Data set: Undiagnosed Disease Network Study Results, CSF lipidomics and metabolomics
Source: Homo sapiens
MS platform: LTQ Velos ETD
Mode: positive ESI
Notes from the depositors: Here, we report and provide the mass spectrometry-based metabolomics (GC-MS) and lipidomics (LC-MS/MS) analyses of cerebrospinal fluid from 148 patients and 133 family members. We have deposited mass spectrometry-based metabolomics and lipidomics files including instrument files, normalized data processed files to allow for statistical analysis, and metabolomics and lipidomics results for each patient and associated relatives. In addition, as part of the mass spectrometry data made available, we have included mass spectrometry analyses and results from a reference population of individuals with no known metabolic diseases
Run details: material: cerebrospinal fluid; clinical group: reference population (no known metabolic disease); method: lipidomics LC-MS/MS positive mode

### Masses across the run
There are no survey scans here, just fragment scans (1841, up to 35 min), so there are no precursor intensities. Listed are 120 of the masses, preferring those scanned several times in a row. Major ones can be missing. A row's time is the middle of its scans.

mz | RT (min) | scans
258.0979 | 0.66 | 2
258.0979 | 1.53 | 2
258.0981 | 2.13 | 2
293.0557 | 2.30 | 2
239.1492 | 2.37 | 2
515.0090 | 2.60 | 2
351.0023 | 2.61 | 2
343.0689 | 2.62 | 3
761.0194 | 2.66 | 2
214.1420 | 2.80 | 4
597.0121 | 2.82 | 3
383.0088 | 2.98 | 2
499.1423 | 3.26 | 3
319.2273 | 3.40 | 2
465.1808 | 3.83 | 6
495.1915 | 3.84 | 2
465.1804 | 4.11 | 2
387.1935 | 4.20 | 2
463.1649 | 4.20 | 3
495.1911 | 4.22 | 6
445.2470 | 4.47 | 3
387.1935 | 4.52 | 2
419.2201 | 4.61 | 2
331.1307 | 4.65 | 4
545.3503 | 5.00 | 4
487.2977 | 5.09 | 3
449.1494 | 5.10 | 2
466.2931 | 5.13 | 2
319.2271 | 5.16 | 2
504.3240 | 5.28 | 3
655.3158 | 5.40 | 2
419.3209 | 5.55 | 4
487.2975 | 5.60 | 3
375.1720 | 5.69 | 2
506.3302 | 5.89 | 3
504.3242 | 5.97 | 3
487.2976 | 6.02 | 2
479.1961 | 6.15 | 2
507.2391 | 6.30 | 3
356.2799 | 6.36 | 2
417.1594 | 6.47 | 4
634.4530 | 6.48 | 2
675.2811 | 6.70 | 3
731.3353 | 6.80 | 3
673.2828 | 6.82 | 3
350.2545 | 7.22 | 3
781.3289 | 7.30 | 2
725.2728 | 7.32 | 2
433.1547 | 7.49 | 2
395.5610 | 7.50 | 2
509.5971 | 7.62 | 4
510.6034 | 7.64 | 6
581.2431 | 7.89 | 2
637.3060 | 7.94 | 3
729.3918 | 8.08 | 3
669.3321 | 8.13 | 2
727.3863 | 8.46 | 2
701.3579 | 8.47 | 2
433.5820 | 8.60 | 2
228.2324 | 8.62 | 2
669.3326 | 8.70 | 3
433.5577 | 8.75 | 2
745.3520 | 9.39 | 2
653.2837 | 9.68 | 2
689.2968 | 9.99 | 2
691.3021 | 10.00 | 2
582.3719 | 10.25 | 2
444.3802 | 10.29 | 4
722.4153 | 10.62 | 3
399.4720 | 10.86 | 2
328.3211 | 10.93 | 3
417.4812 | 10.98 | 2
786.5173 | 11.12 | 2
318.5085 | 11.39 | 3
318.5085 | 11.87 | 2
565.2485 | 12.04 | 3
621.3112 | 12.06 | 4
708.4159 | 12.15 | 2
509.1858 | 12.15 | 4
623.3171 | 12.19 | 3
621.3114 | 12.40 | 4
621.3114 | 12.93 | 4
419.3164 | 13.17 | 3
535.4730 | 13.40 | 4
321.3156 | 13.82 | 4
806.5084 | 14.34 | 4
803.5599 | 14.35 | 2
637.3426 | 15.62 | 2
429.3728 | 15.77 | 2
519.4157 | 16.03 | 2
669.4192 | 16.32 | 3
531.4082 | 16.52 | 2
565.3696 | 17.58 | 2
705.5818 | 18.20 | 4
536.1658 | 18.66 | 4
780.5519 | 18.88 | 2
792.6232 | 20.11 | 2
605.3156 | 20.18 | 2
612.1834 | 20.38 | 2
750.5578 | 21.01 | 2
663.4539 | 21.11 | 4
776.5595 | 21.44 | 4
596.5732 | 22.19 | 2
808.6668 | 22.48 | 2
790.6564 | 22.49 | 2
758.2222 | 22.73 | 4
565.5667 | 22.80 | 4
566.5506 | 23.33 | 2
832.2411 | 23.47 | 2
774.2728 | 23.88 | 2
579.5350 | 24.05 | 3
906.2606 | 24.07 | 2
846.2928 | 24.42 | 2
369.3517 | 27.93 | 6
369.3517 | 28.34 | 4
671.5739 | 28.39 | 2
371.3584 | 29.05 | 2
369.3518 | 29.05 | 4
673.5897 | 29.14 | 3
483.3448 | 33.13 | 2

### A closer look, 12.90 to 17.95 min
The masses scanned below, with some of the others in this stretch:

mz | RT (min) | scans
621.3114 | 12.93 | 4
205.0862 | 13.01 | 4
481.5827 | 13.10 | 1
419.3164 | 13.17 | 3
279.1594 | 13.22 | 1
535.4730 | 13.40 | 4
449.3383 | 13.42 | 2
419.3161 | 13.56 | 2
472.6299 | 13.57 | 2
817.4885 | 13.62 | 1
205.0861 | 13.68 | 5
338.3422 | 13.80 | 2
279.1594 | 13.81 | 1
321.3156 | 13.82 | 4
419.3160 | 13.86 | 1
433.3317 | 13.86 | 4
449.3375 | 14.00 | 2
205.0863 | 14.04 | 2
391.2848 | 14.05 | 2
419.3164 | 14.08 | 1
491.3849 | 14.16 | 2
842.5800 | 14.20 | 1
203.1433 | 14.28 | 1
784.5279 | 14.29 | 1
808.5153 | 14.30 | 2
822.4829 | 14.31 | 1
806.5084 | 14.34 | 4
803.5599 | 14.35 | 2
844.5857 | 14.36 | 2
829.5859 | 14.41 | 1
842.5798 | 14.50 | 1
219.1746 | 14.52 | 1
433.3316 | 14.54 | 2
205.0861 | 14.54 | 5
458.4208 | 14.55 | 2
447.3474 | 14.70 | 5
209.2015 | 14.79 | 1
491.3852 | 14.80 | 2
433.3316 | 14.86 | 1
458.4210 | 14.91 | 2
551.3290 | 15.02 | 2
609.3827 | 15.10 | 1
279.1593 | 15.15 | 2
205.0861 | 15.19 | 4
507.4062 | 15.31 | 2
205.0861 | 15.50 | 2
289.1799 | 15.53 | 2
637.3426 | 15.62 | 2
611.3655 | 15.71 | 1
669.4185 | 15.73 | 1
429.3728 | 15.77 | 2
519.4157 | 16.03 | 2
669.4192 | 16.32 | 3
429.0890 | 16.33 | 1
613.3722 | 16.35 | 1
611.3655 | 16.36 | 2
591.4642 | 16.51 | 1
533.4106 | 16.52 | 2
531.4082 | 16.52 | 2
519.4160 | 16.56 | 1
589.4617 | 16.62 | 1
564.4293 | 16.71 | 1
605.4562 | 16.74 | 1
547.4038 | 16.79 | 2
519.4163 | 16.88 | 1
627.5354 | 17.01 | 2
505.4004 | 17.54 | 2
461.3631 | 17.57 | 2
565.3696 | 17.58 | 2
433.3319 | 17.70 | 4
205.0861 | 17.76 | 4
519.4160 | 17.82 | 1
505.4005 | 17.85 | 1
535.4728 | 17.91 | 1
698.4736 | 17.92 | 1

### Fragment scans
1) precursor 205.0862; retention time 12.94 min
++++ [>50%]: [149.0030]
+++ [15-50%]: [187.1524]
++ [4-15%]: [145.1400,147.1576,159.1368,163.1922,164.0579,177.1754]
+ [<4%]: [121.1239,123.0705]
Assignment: Tentative composition C12H13O3+. This scan alone may not settle the call. Some main peaks are unassigned, so the spectrum may be mixed.

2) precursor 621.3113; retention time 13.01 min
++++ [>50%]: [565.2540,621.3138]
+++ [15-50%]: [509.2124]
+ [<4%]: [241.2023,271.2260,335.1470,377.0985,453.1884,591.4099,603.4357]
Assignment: Ion C33H51O7P2+, likely [M+H]+ of C33H50O7P2; structure open. This scan alone may not settle the call. (p = 0.84).
Annotated peaks:
- 565.2540 C29H43O7P2+ loss of C4H8
- 621.3138 precursor
Structure candidates for C33H50O7P2 [M+H]+, most likely first:
- CC(C)(C)c1ccc(OP2OCC3(CO2)COP(=O)(Oc2ccc(C(C)(C)C)cc2C(C)(C)C)OC3)c(C(C)(C)C)c1 0.29
- CC(C)(C)c1ccc(OP2(=O)OCC3(CO2)COP(=O)(c2ccc(C(C)(C)C)cc2C(C)(C)C)OC3)c(C(C)(C)C)c1 (in silico) 0.03
- something else 0.68

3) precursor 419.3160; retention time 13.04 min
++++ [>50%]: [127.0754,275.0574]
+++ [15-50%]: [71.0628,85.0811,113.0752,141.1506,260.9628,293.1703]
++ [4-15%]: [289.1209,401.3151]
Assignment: Composition C26H43O4+; not identified further. This scan alone may not settle the call. Some main peaks are unassigned, so the spectrum may be mixed.

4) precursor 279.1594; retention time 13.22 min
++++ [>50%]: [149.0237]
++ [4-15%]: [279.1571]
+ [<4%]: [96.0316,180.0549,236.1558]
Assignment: Ion C16H23O4+, likely [M+H]+ of C16H22O4; structure open. (p = 0.80). Likely class: Benzene and substituted derivatives.
Annotated peaks:
- 149.0237 C8H5O3+
- 279.1571 precursor

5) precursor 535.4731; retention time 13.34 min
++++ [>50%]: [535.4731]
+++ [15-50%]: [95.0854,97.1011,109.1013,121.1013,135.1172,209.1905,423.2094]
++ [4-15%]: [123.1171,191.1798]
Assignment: Composition C34H63O4+; not identified further. (p = 0.95). Likely class: Glycerolipids.
Annotated peaks:
- 95.0854 C7H11+
- 97.1011 C7H13+
- 109.1013 C8H13+
- 121.1013 C9H13+
- 123.1171 C9H15+
- 135.1172 C10H15+
- 191.1798 C14H23+
- 209.1905 C14H25O+
- 535.4731 precursor

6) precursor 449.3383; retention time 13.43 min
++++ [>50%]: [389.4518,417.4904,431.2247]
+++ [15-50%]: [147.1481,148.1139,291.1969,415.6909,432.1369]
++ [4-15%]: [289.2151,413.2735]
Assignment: Tentative composition C26H45N2O4+. This scan alone may not settle the call. Some main peaks are unassigned, so the spectrum may be mixed.

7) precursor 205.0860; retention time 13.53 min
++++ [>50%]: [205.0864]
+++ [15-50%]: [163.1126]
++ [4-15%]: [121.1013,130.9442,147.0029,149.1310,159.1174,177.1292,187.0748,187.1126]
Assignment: Tentative composition C12H13O3+. This scan alone may not settle the call.

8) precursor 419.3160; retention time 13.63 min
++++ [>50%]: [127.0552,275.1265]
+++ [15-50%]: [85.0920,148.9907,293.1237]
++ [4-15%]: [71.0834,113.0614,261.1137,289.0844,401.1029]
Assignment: Tentative composition C26H43O4+. This scan alone may not settle the call. Some main peaks are unassigned, so the spectrum may be mixed.

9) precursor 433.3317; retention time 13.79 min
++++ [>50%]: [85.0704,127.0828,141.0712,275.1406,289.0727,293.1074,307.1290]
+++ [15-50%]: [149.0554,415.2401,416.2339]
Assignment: Tentative composition C27H45O4+. This scan alone may not settle the call. Some main peaks are unassigned, so the spectrum may be mixed.

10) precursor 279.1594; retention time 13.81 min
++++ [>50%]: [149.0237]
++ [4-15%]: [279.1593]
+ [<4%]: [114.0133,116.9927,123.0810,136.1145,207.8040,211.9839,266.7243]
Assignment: Tentatively Dibutyl phthalate, CCCCOC(=O)c1ccccc1C(=O)OCCCC or a related isomer (C16H22O4, [M+H]+). (p = 0.52). Likely class: Benzene and substituted derivatives.
Annotated peaks:
- 149.0237 C8H5O3+
- 279.1593 precursor

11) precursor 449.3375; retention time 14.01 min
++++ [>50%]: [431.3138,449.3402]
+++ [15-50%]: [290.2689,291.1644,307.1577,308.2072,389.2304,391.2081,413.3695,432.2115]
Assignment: Tentative composition C26H45N2O4+. This scan alone may not settle the call. Some main peaks are unassigned, so the spectrum may be mixed.

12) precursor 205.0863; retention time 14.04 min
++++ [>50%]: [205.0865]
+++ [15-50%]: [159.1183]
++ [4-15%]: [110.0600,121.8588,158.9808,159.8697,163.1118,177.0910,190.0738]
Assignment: Tentative composition C12H13O3+. This scan alone may not settle the call.

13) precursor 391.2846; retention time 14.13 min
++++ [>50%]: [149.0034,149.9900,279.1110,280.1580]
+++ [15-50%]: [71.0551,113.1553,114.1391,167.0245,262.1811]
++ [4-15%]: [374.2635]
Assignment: Tentative composition C24H39O4+. This scan alone may not settle the call. Some main peaks are unassigned, so the spectrum may be mixed.

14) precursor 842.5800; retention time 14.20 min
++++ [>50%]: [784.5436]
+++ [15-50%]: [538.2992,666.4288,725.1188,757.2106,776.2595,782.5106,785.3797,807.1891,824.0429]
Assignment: Tentative composition C50H76N5O6+. This ion alone may not settle the call.

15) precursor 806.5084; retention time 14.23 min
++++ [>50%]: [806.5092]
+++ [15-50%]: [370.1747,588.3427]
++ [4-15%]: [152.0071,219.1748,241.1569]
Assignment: Tentatively CC(C)Cc1cc(Cn2c(=O)n(Cc3cc(CC(C)C)c(O)c(C(C)(C)C)c3)c(=O)n(Cc3cc(CC(C)C)c(O)c(C(C)(C)C)c3)c2=O)cc(C(C)(C)C)c1O or a related isomer (C48H69N3O6, [M+Na]+). (p = 0.51). Likely class: Benzene and substituted derivatives.
Annotated peaks:
- 152.0071 C3H3N3NaO3+
- 219.1748 C15H23O+
- 806.5092 precursor

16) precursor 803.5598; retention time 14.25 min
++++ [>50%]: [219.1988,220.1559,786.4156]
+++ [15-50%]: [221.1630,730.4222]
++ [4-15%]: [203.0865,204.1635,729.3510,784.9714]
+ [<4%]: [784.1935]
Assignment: Tentative composition C48H73N4O6+. What was isolated is the M+2 isotope of that ion. (p = 0.56)

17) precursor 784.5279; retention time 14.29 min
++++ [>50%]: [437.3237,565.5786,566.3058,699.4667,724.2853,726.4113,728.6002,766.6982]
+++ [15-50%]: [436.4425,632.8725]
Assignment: Comes out with scan 15, and the two masses fit one molecule, C48H69N3O6, as [M+Na]+ there and [M+H]+ here. So this ion is probably C48H70N3O6+.

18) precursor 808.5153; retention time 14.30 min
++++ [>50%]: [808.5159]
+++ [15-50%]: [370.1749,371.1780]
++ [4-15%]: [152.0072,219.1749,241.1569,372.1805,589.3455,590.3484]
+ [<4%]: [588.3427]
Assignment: Tentative composition C48H69N3NaO6+. What was isolated is the M+2 isotope of that ion. (p = 0.56)

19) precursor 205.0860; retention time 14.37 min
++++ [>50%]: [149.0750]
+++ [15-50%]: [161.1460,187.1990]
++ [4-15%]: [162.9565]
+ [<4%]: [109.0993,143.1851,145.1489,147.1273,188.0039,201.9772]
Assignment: Tentative composition C12H13O3+. This scan alone may not settle the call. Some main peaks are unassigned, so the spectrum may be mixed.

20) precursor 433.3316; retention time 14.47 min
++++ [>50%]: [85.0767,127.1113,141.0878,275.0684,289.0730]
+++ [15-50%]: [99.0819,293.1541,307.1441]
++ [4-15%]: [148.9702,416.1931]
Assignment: Tentative composition C27H45O4+. This scan alone may not settle the call. Some main peaks are unassigned, so the spectrum may be mixed.

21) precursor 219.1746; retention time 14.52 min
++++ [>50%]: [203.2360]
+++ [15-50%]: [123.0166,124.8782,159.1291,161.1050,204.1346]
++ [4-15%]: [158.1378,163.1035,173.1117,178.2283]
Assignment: Tentative composition C15H23O+. This scan alone may not settle the call. Some main peaks are unassigned, so the spectrum may be mixed.

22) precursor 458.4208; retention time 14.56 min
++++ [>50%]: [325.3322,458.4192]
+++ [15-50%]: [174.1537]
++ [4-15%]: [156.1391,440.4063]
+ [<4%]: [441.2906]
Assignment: Composition C27H56NO4+; not identified further. This scan alone may not settle the call. (p = 0.90).
Annotated peaks:
- 156.1391 C9H18NO+
- 440.4063 C27H54NO3+ loss of H2O
- 458.4192 precursor

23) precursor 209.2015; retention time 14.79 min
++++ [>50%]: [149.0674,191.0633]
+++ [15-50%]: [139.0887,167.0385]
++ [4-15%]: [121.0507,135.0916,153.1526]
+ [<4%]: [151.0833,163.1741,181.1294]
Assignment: Likely siloxane background ion. This scan alone may not settle the call. (p = 0.93)

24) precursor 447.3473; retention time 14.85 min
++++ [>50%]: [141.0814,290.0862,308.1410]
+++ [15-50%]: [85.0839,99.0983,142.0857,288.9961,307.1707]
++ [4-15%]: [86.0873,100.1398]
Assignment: Tentative composition C28H47O4+. This scan alone may not settle the call. Some main peaks are unassigned, so the spectrum may be mixed.

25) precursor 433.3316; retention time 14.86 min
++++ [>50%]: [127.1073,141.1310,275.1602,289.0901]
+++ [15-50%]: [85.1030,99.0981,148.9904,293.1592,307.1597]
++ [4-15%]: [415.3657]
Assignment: Tentative composition C27H45O4+. This scan alone may not settle the call. Some main peaks are unassigned, so the spectrum may be mixed.

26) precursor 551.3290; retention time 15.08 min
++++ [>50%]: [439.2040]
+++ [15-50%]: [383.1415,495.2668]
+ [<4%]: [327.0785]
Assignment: Tentatively bis(2,4-ditert-butylphenyl) phenyl phosphate, CC(C)(C)c1ccc(OP(=O)(Oc2ccccc2)Oc2ccc(C(C)(C)C)cc2C(C)(C)C)c(C(C)(C)C)c1 (C34H47O4P, [M+H]+). (p = 0.55). Likely class: Organic phosphoric acids and derivatives.
Annotated peaks:
- 383.1415 C22H24O4P+
- 439.2040 C26H32O4P+
- 495.2668 C30H40O4P+ loss of C4H8
Structure candidates for C34H47O4P [M+H]+, most likely first:
- bis(2,4-ditert-butylphenyl) phenyl phosphate, CC(C)(C)c1ccc(OP(=O)(Oc2ccccc2)Oc2ccc(C(C)(C)C)cc2C(C)(C)C)c(C(C)(C)C)c1 0.55
- something else 0.45

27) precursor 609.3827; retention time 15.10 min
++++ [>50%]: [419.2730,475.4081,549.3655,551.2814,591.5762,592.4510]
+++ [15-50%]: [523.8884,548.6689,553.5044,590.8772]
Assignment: Losses from the precursor: C2H4O2 to 549.3655. Formula: undetermined. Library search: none.

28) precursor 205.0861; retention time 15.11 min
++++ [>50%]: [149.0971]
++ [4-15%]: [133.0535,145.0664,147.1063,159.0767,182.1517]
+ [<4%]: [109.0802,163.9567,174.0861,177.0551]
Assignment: Composition C12H13O3+; not identified further. (p = 0.94).
Annotated peaks:
- 145.0664 C10H9O+ loss of C2H4O2
- 149.0971 C10H13O+ loss of C2O2

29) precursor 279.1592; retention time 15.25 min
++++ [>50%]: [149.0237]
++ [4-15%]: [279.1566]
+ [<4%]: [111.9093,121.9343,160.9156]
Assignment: Ion C16H23O4+, likely [M+H]+ of C16H22O4; structure open. (p = 0.80). Likely class: Benzene and substituted derivatives.
Annotated peaks:
- 149.0237 C8H5O3+
- 279.1566 precursor

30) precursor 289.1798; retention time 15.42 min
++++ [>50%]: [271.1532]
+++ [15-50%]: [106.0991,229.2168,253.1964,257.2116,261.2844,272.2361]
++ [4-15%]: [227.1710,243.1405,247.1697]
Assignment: Composition C18H25O3+; not identified further. This scan alone may not settle the call. Some main peaks are unassigned, so the spectrum may be mixed.

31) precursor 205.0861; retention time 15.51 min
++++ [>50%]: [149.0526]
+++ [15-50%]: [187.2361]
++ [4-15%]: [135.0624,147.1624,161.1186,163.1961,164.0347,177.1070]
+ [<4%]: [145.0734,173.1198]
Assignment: Tentative composition C12H13O3+. This scan alone may not settle the call. Some main peaks are unassigned, so the spectrum may be mixed.

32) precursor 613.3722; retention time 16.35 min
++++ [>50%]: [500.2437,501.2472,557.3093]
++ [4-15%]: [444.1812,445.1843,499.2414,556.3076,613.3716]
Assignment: Losses from the precursor: C4H8 to 557.3093. Tentative formulas, best first: C36H53O8+, score 0.23. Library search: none.

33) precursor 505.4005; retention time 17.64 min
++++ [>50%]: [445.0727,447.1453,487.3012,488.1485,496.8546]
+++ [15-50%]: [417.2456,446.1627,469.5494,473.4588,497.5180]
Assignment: Tentative composition C30H53N2O4+. This scan alone may not settle the call. Some main peaks are unassigned, so the spectrum may be mixed.

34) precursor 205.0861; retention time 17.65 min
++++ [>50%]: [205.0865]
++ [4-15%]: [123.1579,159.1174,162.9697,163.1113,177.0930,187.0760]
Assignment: Tentative composition C12H13O3+. This scan alone may not settle the call.

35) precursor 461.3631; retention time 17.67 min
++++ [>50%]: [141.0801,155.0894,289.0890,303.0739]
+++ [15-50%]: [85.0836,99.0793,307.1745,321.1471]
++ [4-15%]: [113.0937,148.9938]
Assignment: Composition C29H49O4+; not identified further. This scan alone may not settle the call. Some main peaks are unassigned, so the spectrum may be mixed.

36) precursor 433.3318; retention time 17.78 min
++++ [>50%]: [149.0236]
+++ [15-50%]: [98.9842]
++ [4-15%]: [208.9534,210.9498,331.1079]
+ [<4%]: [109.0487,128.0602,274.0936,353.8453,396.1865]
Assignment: Tentative composition C27H45O4+. (p = 0.58).
Annotated peaks:
- 149.0236 C8H5O3+
Structure candidates for C27H44O4 [M+H]+, most likely first:
- 2-O-decyl 1-O-nonyl benzene-1,2-dicarboxylate, CCCCCCCCCCOC(=O)c1ccccc1C(=O)OCCCCCCCCC 0.16
- something else 0.84

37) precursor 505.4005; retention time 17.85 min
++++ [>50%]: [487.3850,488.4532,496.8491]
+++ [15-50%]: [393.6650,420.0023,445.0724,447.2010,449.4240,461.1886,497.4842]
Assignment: Tentative composition C30H53N2O4+. This scan alone may not settle the call. Some main peaks are unassigned, so the spectrum may be mixed.

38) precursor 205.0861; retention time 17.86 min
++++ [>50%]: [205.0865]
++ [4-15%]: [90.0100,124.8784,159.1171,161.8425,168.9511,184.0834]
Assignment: Tentative composition C12H13O3+. This scan alone may not settle the call.

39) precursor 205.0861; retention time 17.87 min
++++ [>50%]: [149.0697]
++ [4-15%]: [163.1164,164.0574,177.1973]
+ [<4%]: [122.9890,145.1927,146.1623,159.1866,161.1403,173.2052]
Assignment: Tentative composition C12H13O3+. This scan alone may not settle the call. Some main peaks are unassigned, so the spectrum may be mixed.

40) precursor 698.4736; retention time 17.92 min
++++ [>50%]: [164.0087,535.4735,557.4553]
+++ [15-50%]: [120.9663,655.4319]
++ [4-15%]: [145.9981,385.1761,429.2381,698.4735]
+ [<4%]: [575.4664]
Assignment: Ion C36H70NNaO8P+, likely [M+Na]+ of C36H70NO8P; structure open. (p = 0.99). Likely class: Glycerophospholipids.
Annotated peaks:
- 145.9981 C2H6NNaO3P+
- 164.0087 C2H8NNaO4P+
- 385.1761 C17H31NaO6P+
- 557.4553 C34H62NaO4+
- 655.4319 C34H65NaO8P+ loss of C2H5N
- 698.4735 precursor

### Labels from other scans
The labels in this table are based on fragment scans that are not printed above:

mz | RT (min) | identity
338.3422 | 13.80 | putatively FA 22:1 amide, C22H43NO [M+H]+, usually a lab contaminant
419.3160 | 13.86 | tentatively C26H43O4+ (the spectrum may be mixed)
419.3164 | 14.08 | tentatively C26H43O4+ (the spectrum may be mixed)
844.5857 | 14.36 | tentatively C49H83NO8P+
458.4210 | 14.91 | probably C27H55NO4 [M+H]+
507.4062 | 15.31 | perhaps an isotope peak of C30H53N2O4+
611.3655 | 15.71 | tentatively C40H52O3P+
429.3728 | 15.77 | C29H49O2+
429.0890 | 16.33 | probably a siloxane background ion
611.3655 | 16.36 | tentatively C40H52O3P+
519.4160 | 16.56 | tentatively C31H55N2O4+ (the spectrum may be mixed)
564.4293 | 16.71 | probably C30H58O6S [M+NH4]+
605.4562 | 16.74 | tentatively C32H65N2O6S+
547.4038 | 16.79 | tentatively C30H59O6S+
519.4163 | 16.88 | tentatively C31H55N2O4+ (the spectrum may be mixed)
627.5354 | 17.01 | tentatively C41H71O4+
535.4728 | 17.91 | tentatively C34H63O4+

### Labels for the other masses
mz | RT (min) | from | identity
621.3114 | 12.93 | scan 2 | probably C33H50O7P2 [M+H]+
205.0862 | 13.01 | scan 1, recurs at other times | tentatively C12H13O3+ (the spectrum may be mixed) (perhaps background, or a peak's tail)
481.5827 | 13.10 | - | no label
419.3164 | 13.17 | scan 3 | probably C26H43O4+ (the spectrum may be mixed)
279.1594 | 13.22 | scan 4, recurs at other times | probably C16H22O4 [M+H]+ (perhaps background, or a peak's tail)
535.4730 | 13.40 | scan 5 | C34H63O4+
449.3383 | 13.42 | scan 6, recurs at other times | tentatively C26H45N2O4+ (the spectrum may be mixed) (perhaps background, or a peak's tail)
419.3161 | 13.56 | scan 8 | tentatively C26H43O4+ (the spectrum may be mixed)
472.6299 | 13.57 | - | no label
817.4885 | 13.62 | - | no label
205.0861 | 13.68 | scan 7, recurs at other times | tentatively C12H13O3+ (perhaps background, or a peak's tail)
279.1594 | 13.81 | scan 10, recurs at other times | tentatively Dibutyl phthalate or an isomer, C16H22O4 [M+H]+, usually a lab contaminant (perhaps background, or a peak's tail)
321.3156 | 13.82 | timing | probably [M+H-NH3]+ of the molecule that gives 338.3422 (putatively FA 22:1 amide), usually a lab contaminant
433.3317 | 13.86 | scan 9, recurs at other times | tentatively C27H45O4+ (the spectrum may be mixed) (perhaps background, or a peak's tail)
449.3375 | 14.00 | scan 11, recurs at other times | tentatively C26H45N2O4+ (the spectrum may be mixed) (perhaps background, or a peak's tail)
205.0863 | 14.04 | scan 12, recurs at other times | tentatively C12H13O3+ (perhaps background, or a peak's tail)
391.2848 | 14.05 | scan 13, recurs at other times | tentatively C24H39O4+ (the spectrum may be mixed) (perhaps background, or a peak's tail)
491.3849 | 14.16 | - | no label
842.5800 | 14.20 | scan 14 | tentatively C50H76N5O6+
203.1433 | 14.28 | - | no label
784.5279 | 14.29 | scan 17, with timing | probably [M+H]+ of the molecule that gives 806.5084 (C48H69N3O6), usually a lab contaminant
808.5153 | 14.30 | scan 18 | perhaps an isotope peak of C48H69N3NaO6+
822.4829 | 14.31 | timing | probably [M+K]+ of the molecule that gives 806.5084 (C48H69N3O6), usually a lab contaminant
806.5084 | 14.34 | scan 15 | tentatively CC(C)Cc1cc(Cn2c(=O)n(Cc3cc(CC(C)C)c(O)c(C(C)(C)C)c3)c(=O)n(Cc3cc(CC(C)C)c(O)c(C(C)(C)C)c3)c2=O)cc(C(C)(C)C)c1O or an isomer, C48H69N3O6 [M+Na]+, usually a lab contaminant
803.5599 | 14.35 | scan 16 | perhaps an isotope peak of C48H73N4O6+
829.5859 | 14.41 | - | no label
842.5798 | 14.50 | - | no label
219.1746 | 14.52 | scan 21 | tentatively C15H23O+ (the spectrum may be mixed)
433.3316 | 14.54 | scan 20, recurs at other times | tentatively C27H45O4+ (the spectrum may be mixed) (perhaps background, or a peak's tail)
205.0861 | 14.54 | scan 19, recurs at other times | tentatively C12H13O3+ (the spectrum may be mixed) (perhaps background, or a peak's tail)
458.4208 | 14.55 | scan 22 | probably C27H56NO4+
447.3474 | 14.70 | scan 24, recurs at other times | tentatively C28H47O4+ (the spectrum may be mixed) (perhaps background, or a peak's tail)
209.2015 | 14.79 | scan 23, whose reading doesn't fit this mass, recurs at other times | no label (perhaps background, or a peak's tail)
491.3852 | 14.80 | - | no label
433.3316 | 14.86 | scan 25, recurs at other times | tentatively C27H45O4+ (the spectrum may be mixed) (perhaps background, or a peak's tail)
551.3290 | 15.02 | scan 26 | tentatively bis(2,4-ditert-butylphenyl) phenyl phosphate, C34H47O4P [M+H]+, usually a lab contaminant
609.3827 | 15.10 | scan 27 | no label
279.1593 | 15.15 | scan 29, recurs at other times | probably C16H22O4 [M+H]+ (perhaps background, or a peak's tail)
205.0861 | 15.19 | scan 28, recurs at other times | C12H13O3+ (perhaps background, or a peak's tail)
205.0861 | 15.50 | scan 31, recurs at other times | tentatively C12H13O3+ (the spectrum may be mixed) (perhaps background, or a peak's tail)
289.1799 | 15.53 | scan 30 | probably C18H25O3+ (the spectrum may be mixed)
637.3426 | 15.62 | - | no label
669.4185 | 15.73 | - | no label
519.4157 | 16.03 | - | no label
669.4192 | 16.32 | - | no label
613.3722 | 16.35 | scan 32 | no label
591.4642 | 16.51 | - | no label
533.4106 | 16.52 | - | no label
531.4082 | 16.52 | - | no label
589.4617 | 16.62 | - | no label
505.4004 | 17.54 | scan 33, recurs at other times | tentatively C30H53N2O4+ (the spectrum may be mixed) (perhaps background, or a peak's tail)
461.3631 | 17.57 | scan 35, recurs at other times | probably C29H49O4+ (the spectrum may be mixed) (perhaps background, or a peak's tail)
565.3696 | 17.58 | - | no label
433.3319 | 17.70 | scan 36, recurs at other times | tentatively C27H45O4+ (perhaps background, or a peak's tail)
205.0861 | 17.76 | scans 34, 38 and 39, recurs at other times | tentatively C12H13O3+ (perhaps background, or a peak's tail)
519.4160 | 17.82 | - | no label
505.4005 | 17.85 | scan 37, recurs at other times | tentatively C30H53N2O4+ (the spectrum may be mixed) (perhaps background, or a peak's tail)
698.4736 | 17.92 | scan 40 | probably C36H70NO8P [M+Na]+

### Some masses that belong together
- At 13.80 min, 2 masses probably come from one molecule, putatively FA 22:1 amide (C22H43NO), usually a lab contaminant: 338.3422 [M+H]+ and 321.3156 [M+H-NH3]+.
- At 14.34 min, 3 masses probably come from one molecule, tentatively CC(C)Cc1cc(Cn2c(=O)n(Cc3cc(CC(C)C)c(O)c(C(C)(C)C)c3)c(=O)n(Cc3cc(CC(C)C)c(O)c(C(C)(C)C)c3)c2=O)cc(C(C)(C)C)c1O or an isomer (C48H69N3O6), usually a lab contaminant: 806.5084 [M+Na]+, 784.5279 [M+H]+ and 822.4829 [M+K]+.